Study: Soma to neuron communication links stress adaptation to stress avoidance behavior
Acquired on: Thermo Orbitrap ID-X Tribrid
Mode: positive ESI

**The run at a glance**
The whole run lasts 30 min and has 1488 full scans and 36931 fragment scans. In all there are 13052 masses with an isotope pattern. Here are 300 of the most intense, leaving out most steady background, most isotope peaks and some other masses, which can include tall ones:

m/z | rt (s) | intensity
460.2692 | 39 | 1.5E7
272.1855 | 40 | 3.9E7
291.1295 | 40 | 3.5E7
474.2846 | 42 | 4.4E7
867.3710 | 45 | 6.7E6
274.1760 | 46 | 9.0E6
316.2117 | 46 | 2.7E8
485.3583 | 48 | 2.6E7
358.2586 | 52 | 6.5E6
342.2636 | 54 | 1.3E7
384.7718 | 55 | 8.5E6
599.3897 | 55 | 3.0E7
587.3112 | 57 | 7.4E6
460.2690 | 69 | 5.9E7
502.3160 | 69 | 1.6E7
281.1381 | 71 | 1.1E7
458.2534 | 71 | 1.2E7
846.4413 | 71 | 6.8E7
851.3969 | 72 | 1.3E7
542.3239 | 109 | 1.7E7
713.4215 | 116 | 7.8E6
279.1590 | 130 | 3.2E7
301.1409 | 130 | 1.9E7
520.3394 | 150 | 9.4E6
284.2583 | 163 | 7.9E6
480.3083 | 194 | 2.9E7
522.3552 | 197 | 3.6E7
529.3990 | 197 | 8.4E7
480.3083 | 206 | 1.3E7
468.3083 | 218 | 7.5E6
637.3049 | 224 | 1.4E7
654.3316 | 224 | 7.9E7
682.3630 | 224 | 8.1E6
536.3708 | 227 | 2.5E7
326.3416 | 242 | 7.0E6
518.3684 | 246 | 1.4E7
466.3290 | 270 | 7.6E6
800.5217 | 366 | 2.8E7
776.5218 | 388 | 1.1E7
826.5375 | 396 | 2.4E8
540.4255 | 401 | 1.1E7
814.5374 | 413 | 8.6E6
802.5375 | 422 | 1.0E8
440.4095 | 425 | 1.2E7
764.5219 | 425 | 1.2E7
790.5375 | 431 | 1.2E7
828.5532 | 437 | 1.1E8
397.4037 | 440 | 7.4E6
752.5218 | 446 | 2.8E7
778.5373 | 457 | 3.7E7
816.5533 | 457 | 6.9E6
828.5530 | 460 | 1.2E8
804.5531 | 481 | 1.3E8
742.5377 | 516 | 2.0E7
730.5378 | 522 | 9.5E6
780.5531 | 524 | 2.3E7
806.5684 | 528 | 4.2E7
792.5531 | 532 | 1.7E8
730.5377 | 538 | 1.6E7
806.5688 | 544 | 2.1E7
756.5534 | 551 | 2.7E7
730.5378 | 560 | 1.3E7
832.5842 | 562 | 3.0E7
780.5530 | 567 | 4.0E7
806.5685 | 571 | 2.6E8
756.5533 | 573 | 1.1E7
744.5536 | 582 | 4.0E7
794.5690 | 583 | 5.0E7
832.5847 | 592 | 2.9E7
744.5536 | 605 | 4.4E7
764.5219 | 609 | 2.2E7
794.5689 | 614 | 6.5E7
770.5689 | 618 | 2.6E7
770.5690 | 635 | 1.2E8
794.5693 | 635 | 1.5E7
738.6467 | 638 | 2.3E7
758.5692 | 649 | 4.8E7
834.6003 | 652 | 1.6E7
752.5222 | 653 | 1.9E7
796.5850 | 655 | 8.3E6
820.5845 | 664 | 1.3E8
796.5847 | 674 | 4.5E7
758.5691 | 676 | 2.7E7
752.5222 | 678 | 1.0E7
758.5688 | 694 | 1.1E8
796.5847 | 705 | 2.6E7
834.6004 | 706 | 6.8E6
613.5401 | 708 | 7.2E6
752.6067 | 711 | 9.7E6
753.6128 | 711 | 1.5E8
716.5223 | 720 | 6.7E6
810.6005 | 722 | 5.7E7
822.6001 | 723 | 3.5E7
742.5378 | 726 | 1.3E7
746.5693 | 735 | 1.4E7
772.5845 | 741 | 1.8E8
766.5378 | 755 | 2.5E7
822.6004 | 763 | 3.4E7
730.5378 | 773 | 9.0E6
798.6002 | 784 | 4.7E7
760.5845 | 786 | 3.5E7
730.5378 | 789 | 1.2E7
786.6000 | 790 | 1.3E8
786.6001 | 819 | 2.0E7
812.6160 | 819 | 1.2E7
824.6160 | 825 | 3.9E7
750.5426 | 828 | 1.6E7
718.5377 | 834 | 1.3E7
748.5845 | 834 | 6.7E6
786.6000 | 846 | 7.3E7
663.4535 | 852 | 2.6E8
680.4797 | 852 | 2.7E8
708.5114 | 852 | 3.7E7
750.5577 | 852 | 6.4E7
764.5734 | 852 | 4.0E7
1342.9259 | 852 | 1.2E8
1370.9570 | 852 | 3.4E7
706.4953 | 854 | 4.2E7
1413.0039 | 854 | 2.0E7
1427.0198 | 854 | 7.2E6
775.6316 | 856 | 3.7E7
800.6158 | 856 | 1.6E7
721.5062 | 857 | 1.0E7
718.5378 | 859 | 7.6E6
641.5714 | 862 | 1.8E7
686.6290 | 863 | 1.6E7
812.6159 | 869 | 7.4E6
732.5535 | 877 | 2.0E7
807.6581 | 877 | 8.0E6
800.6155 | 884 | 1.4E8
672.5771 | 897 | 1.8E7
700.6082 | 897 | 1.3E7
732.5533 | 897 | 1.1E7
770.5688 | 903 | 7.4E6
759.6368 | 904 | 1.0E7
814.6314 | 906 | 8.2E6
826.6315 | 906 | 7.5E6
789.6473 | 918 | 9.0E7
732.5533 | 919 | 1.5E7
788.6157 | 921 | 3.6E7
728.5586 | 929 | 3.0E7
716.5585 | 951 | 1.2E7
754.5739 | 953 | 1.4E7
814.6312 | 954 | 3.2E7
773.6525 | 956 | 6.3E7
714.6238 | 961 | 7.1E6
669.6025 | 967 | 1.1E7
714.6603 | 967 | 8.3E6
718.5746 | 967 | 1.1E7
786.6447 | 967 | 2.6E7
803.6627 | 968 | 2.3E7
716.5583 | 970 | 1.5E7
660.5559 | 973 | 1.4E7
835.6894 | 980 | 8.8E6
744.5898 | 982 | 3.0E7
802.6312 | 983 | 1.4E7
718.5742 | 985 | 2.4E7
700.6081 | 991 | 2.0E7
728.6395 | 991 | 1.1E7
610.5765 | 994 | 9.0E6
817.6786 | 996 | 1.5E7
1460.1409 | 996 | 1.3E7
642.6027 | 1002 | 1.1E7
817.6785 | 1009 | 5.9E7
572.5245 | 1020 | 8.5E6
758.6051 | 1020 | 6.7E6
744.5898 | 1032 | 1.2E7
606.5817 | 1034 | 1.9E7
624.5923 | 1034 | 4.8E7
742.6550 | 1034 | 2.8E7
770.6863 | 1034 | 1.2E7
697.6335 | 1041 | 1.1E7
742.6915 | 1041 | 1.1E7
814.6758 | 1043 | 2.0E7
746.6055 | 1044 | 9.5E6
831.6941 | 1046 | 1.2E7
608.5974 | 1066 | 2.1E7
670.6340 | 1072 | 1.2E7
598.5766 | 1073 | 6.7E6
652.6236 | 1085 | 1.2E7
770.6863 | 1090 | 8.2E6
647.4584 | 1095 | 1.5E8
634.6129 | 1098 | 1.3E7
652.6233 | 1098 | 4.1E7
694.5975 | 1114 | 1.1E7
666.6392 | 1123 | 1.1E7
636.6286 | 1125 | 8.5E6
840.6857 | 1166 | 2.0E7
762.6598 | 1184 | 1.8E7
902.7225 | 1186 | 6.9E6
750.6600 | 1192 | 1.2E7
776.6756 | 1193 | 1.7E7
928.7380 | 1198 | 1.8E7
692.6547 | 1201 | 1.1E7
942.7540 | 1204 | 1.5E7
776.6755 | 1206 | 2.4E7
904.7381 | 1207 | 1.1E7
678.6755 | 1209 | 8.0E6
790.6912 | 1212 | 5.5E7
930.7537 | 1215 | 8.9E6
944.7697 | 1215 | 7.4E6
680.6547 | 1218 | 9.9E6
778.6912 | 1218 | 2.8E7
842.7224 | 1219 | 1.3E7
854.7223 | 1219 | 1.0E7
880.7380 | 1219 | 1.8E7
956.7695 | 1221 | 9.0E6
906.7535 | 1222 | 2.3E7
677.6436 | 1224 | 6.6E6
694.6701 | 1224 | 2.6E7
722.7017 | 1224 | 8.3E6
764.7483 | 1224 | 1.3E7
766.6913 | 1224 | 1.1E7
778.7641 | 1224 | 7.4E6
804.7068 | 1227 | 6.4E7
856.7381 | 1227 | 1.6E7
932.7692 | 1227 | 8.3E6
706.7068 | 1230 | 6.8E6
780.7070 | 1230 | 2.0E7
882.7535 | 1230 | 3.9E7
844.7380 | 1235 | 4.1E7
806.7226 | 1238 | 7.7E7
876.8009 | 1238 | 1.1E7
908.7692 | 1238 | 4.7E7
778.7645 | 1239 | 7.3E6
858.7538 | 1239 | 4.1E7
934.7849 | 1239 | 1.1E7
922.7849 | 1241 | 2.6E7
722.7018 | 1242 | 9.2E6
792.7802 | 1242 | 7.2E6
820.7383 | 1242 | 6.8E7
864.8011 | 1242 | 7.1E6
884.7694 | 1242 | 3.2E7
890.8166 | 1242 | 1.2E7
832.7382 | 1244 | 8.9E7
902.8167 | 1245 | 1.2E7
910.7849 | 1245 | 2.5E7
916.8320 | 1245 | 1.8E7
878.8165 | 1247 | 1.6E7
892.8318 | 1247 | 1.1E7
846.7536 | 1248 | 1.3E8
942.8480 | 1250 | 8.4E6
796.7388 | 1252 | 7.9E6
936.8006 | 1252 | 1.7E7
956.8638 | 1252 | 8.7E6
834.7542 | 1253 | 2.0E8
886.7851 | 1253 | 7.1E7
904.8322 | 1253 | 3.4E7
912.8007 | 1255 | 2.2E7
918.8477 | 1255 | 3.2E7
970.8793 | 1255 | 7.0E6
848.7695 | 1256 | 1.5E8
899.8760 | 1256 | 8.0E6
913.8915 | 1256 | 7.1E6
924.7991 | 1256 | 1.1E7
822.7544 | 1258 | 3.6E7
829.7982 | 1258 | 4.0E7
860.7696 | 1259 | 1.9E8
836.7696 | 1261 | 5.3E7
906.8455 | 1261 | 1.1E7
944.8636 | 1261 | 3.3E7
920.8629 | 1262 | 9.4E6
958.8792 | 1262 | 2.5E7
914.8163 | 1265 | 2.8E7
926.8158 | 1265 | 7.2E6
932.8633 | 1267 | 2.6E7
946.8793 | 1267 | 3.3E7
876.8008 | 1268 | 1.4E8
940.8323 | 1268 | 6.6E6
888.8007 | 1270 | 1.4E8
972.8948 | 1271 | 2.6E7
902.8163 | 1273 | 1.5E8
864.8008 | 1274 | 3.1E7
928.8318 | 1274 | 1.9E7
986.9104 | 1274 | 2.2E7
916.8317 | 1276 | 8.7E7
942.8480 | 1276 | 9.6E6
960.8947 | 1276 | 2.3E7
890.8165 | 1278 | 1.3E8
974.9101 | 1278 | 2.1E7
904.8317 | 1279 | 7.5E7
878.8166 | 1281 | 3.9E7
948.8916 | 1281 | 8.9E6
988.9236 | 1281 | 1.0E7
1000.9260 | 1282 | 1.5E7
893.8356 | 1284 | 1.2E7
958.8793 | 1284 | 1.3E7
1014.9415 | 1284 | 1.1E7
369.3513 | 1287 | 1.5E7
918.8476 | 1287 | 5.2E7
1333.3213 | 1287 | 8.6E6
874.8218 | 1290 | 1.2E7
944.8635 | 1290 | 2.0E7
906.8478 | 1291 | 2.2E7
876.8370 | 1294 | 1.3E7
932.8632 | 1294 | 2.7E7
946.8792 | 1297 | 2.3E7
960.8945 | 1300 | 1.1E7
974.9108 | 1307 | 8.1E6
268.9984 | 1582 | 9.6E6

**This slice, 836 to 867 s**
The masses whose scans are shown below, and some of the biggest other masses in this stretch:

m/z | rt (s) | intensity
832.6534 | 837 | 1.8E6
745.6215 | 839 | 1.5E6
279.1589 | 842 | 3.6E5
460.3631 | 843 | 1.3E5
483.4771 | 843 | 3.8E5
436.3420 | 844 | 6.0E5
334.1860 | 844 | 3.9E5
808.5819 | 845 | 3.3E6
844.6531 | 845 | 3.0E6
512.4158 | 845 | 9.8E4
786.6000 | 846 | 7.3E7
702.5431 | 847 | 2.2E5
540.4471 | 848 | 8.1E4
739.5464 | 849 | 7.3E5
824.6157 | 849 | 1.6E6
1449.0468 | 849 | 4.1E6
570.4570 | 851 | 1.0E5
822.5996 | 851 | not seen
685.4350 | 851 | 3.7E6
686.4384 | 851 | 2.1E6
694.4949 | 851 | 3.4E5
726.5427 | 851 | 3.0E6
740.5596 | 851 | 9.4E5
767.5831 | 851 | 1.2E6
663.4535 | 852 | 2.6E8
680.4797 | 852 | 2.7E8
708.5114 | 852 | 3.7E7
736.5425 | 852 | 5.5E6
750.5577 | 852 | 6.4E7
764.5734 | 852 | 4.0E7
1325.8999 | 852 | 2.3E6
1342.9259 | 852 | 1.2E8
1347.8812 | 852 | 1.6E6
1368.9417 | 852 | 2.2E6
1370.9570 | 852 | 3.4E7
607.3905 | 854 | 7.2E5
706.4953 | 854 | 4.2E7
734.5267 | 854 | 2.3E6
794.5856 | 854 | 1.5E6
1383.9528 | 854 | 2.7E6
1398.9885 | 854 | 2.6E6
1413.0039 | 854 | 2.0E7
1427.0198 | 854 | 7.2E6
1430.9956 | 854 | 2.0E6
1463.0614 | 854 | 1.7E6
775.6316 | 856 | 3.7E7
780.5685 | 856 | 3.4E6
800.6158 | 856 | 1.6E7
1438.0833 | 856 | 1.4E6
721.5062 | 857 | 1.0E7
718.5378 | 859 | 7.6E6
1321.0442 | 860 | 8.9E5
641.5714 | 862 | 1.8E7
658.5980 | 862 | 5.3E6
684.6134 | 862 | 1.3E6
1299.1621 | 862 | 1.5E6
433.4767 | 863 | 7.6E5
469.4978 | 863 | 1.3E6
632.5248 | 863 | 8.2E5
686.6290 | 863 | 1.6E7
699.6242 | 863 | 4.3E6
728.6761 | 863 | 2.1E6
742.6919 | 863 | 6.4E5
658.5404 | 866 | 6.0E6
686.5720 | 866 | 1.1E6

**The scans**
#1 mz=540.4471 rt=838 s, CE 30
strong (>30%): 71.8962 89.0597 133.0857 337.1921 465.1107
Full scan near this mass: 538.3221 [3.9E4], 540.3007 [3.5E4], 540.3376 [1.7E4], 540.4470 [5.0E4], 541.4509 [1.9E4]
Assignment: Best ion formula, uncertain: C28H62NO8+. Confidence 0.62. The spectrum may be mixed.
Chance of each structure for C28H58O8 [M+NH4]+:
  CCCCCCCCCCCCCCOCCOCCOCCOCCOCCOCCOCCO 26%
  something else 74%

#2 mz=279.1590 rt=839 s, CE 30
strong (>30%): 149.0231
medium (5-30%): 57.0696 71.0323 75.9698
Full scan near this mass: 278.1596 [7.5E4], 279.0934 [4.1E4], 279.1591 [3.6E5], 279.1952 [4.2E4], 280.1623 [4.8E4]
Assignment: C16H23O4+; most likely C16H22O4 as [M+H]+. No structure assigned. Confidence 0.82. Class: Benzene and substituted derivatives.
Fragment ions:
  57.0696 C4H9+
  149.0231 C8H5O3+

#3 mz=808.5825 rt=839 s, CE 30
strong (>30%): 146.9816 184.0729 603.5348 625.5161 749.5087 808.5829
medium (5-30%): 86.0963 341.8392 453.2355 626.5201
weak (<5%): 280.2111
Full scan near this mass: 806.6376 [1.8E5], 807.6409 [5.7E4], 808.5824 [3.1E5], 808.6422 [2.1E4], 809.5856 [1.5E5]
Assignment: C44H84NNaO8P+; most likely C44H84NO8P as [M+Na]+. No structure assigned. Confidence 0.71. Class: Glycerophospholipids.
Fragment ions:
  86.0963 C5H12N+
  146.9816 C2H5NaO4P+
  280.2111 C13H30NO5+
  453.2355 C22H39NaO6P+
  603.5348 C39H71O4+
  749.5087 C41H75NaO8P+
  808.5829 C44H84NNaO8P+ (precursor)

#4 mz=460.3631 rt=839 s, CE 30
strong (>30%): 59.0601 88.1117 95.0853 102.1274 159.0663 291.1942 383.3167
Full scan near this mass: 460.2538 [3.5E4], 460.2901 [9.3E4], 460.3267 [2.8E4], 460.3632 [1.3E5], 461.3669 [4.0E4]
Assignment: Best ion formula, uncertain: C25H50NO6+. The spectrum may be mixed.

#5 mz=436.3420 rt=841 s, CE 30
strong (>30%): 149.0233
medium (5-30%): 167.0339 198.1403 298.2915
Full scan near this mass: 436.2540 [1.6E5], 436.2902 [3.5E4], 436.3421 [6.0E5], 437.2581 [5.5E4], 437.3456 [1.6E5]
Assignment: Best ion formula, uncertain: C26H46NO4+. Confidence 0.86. Class: Benzene and substituted derivatives.
Fragment ions:
  149.0233 C8H5O3+
  167.0339 C8H7O4+
  198.1403 C15H18+•
Chance of each structure for C26H42O4 [M+NH4]+:
  Dinonyl phthalate, CCCCCCCCCOC(=O)c1ccccc1C(=O)OCCCCCCCCC 14%
  2-octadecoxycarbonylbenzoic acid, CCCCCCCCCCCCCCCCCCOC(=O)c1ccccc1C(=O)O 5%
  Octyl decyl phthalate, CCCCCCCCCCOC(=O)c1ccccc1C(=O)OCCCCCCCC 3%
  something else 78%

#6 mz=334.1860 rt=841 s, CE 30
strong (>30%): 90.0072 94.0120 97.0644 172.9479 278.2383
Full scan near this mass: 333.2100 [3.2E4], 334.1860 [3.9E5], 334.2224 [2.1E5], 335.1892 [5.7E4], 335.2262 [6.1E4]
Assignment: Best ion formula, uncertain: C15H28NO7+. This scan alone may not settle the call.

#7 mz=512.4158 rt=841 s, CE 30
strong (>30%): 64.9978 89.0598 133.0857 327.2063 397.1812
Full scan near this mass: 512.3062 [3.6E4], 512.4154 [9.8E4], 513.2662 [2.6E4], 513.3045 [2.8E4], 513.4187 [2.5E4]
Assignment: C26H58NO8+; most likely C26H54O8 as [M+NH4]+. No structure assigned. Confidence 0.72. Class: Organooxygen compounds.
Fragment ions:
  89.0598 C4H9O2+
  133.0857 C6H13O3+
Chance of each structure for C26H54O8 [M+NH4]+:
  Dodecylheptaglycol, CCCCCCCCCCCCOCCOCCOCCOCCOCCOCCOCCO 30%
  CCCCCCOCCOCCOCCOCCOCCOCCOCCOCCCCCC 8%
  CCCCCCCOCCOCCOCCOCCOCCOCCOCCOCCCCC 6%
  something else 56%

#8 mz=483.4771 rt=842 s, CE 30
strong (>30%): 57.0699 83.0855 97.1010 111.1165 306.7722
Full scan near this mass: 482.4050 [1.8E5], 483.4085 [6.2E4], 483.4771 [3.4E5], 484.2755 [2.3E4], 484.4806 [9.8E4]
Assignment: Best ion formula, uncertain: C31H63O3+. Confidence 0.69.
Fragment ions:
  57.0699 C4H9+
  83.0855 C6H11+
  97.1010 C7H13+
  111.1165 C8H15+

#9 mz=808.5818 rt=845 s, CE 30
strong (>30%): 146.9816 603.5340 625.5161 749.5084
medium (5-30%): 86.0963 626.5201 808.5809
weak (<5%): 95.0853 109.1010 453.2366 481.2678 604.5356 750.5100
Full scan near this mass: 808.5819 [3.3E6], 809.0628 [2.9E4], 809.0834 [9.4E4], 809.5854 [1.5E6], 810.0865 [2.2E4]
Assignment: Ion formula C44H84NNaO8P+; adduct and structure open. Confidence 0.95.
Fragment ions:
  86.0963 C5H12N+
  146.9816 C2H5NaO4P+
  603.5340 C39H71O4+
  749.5084 C41H75NaO8P+
  808.5809 C44H84NNaO8P+ (precursor)

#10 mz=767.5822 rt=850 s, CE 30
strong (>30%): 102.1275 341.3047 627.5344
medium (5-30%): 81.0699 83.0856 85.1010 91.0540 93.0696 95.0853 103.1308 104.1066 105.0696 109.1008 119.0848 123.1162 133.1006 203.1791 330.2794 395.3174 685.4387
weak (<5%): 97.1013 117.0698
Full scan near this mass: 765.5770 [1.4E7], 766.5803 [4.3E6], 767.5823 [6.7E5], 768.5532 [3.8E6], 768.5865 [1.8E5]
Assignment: Small ions: 133.1006 C10H13+, 123.1162 C9H15+, 109.1008 C8H13+, 105.0696 C8H9+, 104.1066 C5H14NO+, 102.1275 C6H16N+, 95.0853 C7H11+, 93.0696 C7H9+, 91.0540 C7H7+, 85.1010 C6H13+, 83.0856 C6H11+, 81.0699 C6H9+. No formula scored well. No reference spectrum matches.

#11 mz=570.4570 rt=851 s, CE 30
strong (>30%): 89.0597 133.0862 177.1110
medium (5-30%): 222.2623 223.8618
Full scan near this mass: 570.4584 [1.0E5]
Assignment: C29H64NO9+; most likely C29H60O9 as [M+NH4]+. No structure assigned. Confidence 0.71.
Fragment ions:
  89.0597 C4H9O2+
  133.0862 C6H13O3+
  177.1110 C8H17O4+

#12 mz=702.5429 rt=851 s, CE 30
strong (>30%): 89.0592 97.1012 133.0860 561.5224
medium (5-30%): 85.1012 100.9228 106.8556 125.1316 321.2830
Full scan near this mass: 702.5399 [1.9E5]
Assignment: Best ion formula, uncertain: C39H77NO7P+. Confidence 0.71. Class: Glycerophospholipids.
Fragment ions:
  85.1012 C6H13+
  97.1012 C7H13+
  125.1316 C9H17+
  561.5224 C37H69O3+

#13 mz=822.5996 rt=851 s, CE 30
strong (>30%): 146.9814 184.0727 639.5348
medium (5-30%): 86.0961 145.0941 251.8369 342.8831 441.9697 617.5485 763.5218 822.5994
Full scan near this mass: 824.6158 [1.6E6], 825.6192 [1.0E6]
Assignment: Best ion formula, uncertain: C45H86NNaO8P+. Confidence 0.86. Class: Glycerophospholipids. Another ion of the same compound would help confirm this.
Fragment ions:
  86.0961 C5H12N+
  146.9814 C2H5NaO4P+
  639.5348 C42H71O4+
  763.5218 C42H77NaO8P+
  822.5994 C45H86NNaO8P+ (precursor)

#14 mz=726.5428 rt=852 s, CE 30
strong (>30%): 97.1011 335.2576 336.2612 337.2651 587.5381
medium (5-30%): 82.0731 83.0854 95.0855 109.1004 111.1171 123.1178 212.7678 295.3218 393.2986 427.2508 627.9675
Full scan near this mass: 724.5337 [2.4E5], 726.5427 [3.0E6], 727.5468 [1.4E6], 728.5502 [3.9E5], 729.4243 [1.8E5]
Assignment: Ion formula C41H77NO7P+; adduct and structure open. Confidence 0.95. Class: Glycerophospholipids.
Fragment ions:
  83.0854 C6H11+
  95.0855 C7H11+
  97.1011 C7H13+
  109.1004 C8H13+
  111.1171 C8H15+
  335.2576 C21H35O3+
  393.2986 C24H41O4+
  587.5381 C39H71O3+

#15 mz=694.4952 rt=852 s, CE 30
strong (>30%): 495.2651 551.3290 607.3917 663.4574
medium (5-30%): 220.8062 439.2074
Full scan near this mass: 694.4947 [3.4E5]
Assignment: Candidate ion formulas, none certain: C43H69NO4P+, score 0.11. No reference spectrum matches.

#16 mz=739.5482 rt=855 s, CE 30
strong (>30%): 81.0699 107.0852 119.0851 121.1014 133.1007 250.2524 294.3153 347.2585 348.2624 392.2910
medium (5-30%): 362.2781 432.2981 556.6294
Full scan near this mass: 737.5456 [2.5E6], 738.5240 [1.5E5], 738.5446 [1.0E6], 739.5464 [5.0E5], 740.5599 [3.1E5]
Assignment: Best ion formula, uncertain: C42H77NO7P+. Confidence 0.77. Class: Glycerophospholipids. What was isolated is the M+1 isotope of that ion.

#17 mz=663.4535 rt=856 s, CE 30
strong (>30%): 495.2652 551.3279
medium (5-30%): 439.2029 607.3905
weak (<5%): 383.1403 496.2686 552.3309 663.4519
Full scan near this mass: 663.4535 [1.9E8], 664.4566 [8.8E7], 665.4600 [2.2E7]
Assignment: Tris(2,4-di-tert-butylphenyl)phosphate, C42H63O4P, [M+H]+, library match (level 2). SMILES CC(C)(C)c1ccc(OP(=O)(Oc2ccc(C(C)(C)C)cc2C(C)(C)C)Oc2ccc(C(C)(C)C)cc2C(C)(C)C)c(C(C)(C)C)c1.
Fragment ions:
  383.1403 C22H24O4P+
  439.2029 C26H32O4P+
  495.2652 C30H40O4P+
  551.3279 C34H48O4P+
  607.3905 C38H56O4P+
  663.4519 C42H64O4P+ (precursor)

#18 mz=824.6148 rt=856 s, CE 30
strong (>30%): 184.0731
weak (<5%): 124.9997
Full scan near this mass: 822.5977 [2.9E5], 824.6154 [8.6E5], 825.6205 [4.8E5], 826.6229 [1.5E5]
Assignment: C47H87NO8P+; most likely C47H86NO8P as [M+H]+. No structure assigned. Confidence 0.99. Class: Glycerophospholipids.
Fragment ions:
  184.0731 C5H15NO4P+

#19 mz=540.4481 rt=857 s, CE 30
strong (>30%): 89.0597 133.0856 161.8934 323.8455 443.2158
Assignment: [M+NH4]+ of C28H58O8; a weak lead is CCCCCCCCCCCCCCOCCOCCOCCOCCOCCOCCOCCO or something close to it. This scan alone may not settle the call. Confidence 0.53.

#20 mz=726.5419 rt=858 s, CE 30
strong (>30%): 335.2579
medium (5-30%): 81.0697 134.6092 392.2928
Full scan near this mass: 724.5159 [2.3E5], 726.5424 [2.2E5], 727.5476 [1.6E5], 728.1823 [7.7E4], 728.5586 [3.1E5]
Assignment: Best ion formula, uncertain: C41H77NO7P+. Confidence 0.86. Class: Glycerophospholipids.
Fragment ions:
  81.0697 C6H9+
  335.2579 C21H35O3+
  392.2928 C20H43NO4P+

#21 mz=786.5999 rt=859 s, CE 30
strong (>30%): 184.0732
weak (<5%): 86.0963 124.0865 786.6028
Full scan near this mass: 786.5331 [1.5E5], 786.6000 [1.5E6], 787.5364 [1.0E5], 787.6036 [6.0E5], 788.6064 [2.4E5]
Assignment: [M+H]+ of PC 36:2, C44H84NO8P (rule-based lipid annotation).
Fragment ions:
  184.0732 C5H15NO4P+
  786.6028 C44H85NO8P+ (precursor)

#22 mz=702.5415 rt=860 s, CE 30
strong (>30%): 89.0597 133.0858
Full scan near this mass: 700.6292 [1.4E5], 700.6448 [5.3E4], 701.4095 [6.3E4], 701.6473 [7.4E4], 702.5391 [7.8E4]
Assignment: Best ion formula, uncertain: C39H77NO7P+. Confidence 0.69. Class: Glycerophospholipids. This scan alone may not settle the call.

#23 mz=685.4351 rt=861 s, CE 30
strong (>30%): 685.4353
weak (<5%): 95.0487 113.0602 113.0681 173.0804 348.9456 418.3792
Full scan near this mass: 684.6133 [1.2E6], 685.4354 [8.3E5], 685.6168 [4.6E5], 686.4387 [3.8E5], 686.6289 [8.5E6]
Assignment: Appears at about the same time as scan 17, and together they fit one molecule, C42H63O4P, as [M+H]+ there and [M+Na]+ here. So this ion is probably C42H63NaO4P+.

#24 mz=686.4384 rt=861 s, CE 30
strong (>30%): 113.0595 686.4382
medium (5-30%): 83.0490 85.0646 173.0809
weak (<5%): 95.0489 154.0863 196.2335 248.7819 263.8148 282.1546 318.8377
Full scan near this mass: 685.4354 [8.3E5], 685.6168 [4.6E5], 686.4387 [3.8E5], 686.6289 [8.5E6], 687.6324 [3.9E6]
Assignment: Small ions: 173.0809 C8H13O4+, 154.0863 C8H12NO2+, 113.0595 C6H9O2+, 95.0489 C6H7O+, 85.0646 C5H9O+, 83.0490 C5H7O+. No formula scored well. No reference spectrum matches. The spectrum may be mixed.

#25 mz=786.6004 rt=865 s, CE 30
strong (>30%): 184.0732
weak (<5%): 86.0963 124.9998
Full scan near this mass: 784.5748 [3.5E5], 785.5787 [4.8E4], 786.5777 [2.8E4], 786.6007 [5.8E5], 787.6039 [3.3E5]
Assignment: Ion formula C44H85NO8P+; adduct and structure open. Confidence 1.00. Class: Glycerophospholipids.
Fragment ions:
  184.0732 C5H15NO4P+

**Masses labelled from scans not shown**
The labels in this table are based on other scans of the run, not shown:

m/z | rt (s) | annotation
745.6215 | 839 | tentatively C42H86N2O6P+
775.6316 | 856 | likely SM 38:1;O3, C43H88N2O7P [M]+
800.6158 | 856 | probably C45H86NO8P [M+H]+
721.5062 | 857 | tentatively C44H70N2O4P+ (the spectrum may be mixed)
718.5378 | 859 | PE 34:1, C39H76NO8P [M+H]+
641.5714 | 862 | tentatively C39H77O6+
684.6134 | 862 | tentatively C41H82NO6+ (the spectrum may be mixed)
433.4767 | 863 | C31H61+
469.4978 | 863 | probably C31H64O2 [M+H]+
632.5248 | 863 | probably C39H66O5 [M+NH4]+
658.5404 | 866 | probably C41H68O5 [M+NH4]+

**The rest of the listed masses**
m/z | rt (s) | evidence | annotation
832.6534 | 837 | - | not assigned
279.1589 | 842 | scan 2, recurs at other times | probably C16H22O4 [M+H]+ (perhaps background, or a peak's tail)
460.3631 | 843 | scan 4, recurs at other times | tentatively C25H50NO6+ (the spectrum may be mixed) (perhaps background, or a peak's tail)
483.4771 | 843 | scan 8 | tentatively C31H63O3+
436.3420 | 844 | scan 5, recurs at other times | tentatively C26H46NO4+ (perhaps background, or a peak's tail)
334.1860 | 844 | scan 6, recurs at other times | tentatively C15H28NO7+ (perhaps background, or a peak's tail)
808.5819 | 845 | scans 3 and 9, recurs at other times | probably C44H84NO8P [M+Na]+ (perhaps background, or a peak's tail)
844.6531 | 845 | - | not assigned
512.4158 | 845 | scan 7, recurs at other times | probably C26H54O8 [M+NH4]+ (perhaps background, or a peak's tail)
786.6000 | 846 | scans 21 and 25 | PC 36:2, C44H84NO8P [M+H]+
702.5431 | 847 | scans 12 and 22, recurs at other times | tentatively C39H77NO7P+ (perhaps background, or a peak's tail)
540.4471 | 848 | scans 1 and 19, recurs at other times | tentatively CCCCCCCCCCCCCCOCCOCCOCCOCCOCCOCCOCCO or an isomer, C28H58O8 [M+NH4]+, usually a lab contaminant (perhaps background, or a peak's tail)
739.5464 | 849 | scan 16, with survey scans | probably an isotope peak of 736.5425
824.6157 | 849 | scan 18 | probably C47H86NO8P [M+H]+
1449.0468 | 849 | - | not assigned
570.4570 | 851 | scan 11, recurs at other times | probably C29H60O9 [M+NH4]+ (perhaps background, or a peak's tail)
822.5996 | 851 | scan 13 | tentatively C45H86NNaO8P+ (not in the survey scan, so doubtful)
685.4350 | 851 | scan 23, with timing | probably [M+Na]+ of the molecule that gives 663.4535 (putatively Tris(2,4-di-tert-butylphenyl)phosphate), usually a lab contaminant
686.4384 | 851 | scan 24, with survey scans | probably an isotope peak of 685.4350
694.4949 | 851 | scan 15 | not assigned
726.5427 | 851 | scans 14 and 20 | C41H77NO7P+
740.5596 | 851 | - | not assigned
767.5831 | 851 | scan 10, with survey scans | probably an isotope peak of 764.5734
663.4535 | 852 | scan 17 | putatively Tris(2,4-di-tert-butylphenyl)phosphate, C42H63O4P [M+H]+, usually a lab contaminant
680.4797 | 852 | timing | probably [M+NH4]+ of the molecule that gives 663.4535 (putatively Tris(2,4-di-tert-butylphenyl)phosphate), usually a lab contaminant
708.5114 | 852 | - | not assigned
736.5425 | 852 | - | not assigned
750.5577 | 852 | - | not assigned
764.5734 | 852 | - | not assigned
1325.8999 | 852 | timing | probably [2M+H]+ of the molecule that gives 663.4535 (putatively Tris(2,4-di-tert-butylphenyl)phosphate), usually a lab contaminant
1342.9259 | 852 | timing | probably [2M+NH4]+ of the molecule that gives 663.4535 (putatively Tris(2,4-di-tert-butylphenyl)phosphate), usually a lab contaminant
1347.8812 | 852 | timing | probably [2M+Na]+ of the molecule that gives 663.4535 (putatively Tris(2,4-di-tert-butylphenyl)phosphate), usually a lab contaminant
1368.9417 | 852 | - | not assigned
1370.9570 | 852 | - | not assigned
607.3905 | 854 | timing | probably an in-source fragment of the molecule that gives 663.4535 (putatively Tris(2,4-di-tert-butylphenyl)phosphate), usually a lab contaminant
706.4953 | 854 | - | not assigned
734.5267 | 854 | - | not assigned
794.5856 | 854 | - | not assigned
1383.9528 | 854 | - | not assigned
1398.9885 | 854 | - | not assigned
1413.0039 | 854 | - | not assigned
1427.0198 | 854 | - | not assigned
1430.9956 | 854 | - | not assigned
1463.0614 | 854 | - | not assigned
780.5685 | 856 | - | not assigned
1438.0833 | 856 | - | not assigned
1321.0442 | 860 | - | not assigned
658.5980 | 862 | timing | probably [M+NH4]+ of the molecule that gives 641.5714 (tentatively C39H76O6)
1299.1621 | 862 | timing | probably [2M+NH4]+ of the molecule that gives 641.5714 (tentatively C39H76O6)
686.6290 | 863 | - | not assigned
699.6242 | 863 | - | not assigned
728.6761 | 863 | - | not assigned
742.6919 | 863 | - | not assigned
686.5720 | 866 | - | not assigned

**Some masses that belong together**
- At 852 s, 7 masses probably come from one molecule, putatively Tris(2,4-di-tert-butylphenyl)phosphate (C42H63O4P), usually a lab contaminant: 663.4535 [M+H]+, 685.4350 [M+Na]+, 680.4797 [M+NH4]+, 1325.8999 [2M+H]+, 1347.8812 [2M+Na]+, 1342.9259 [2M+NH4]+ and 607.3905 fragment.
- At 862 s, 3 masses probably come from one molecule, C39H76O6: 641.5714 [M+H]+, 658.5980 [M+NH4]+ and 1299.1621 [2M+NH4]+.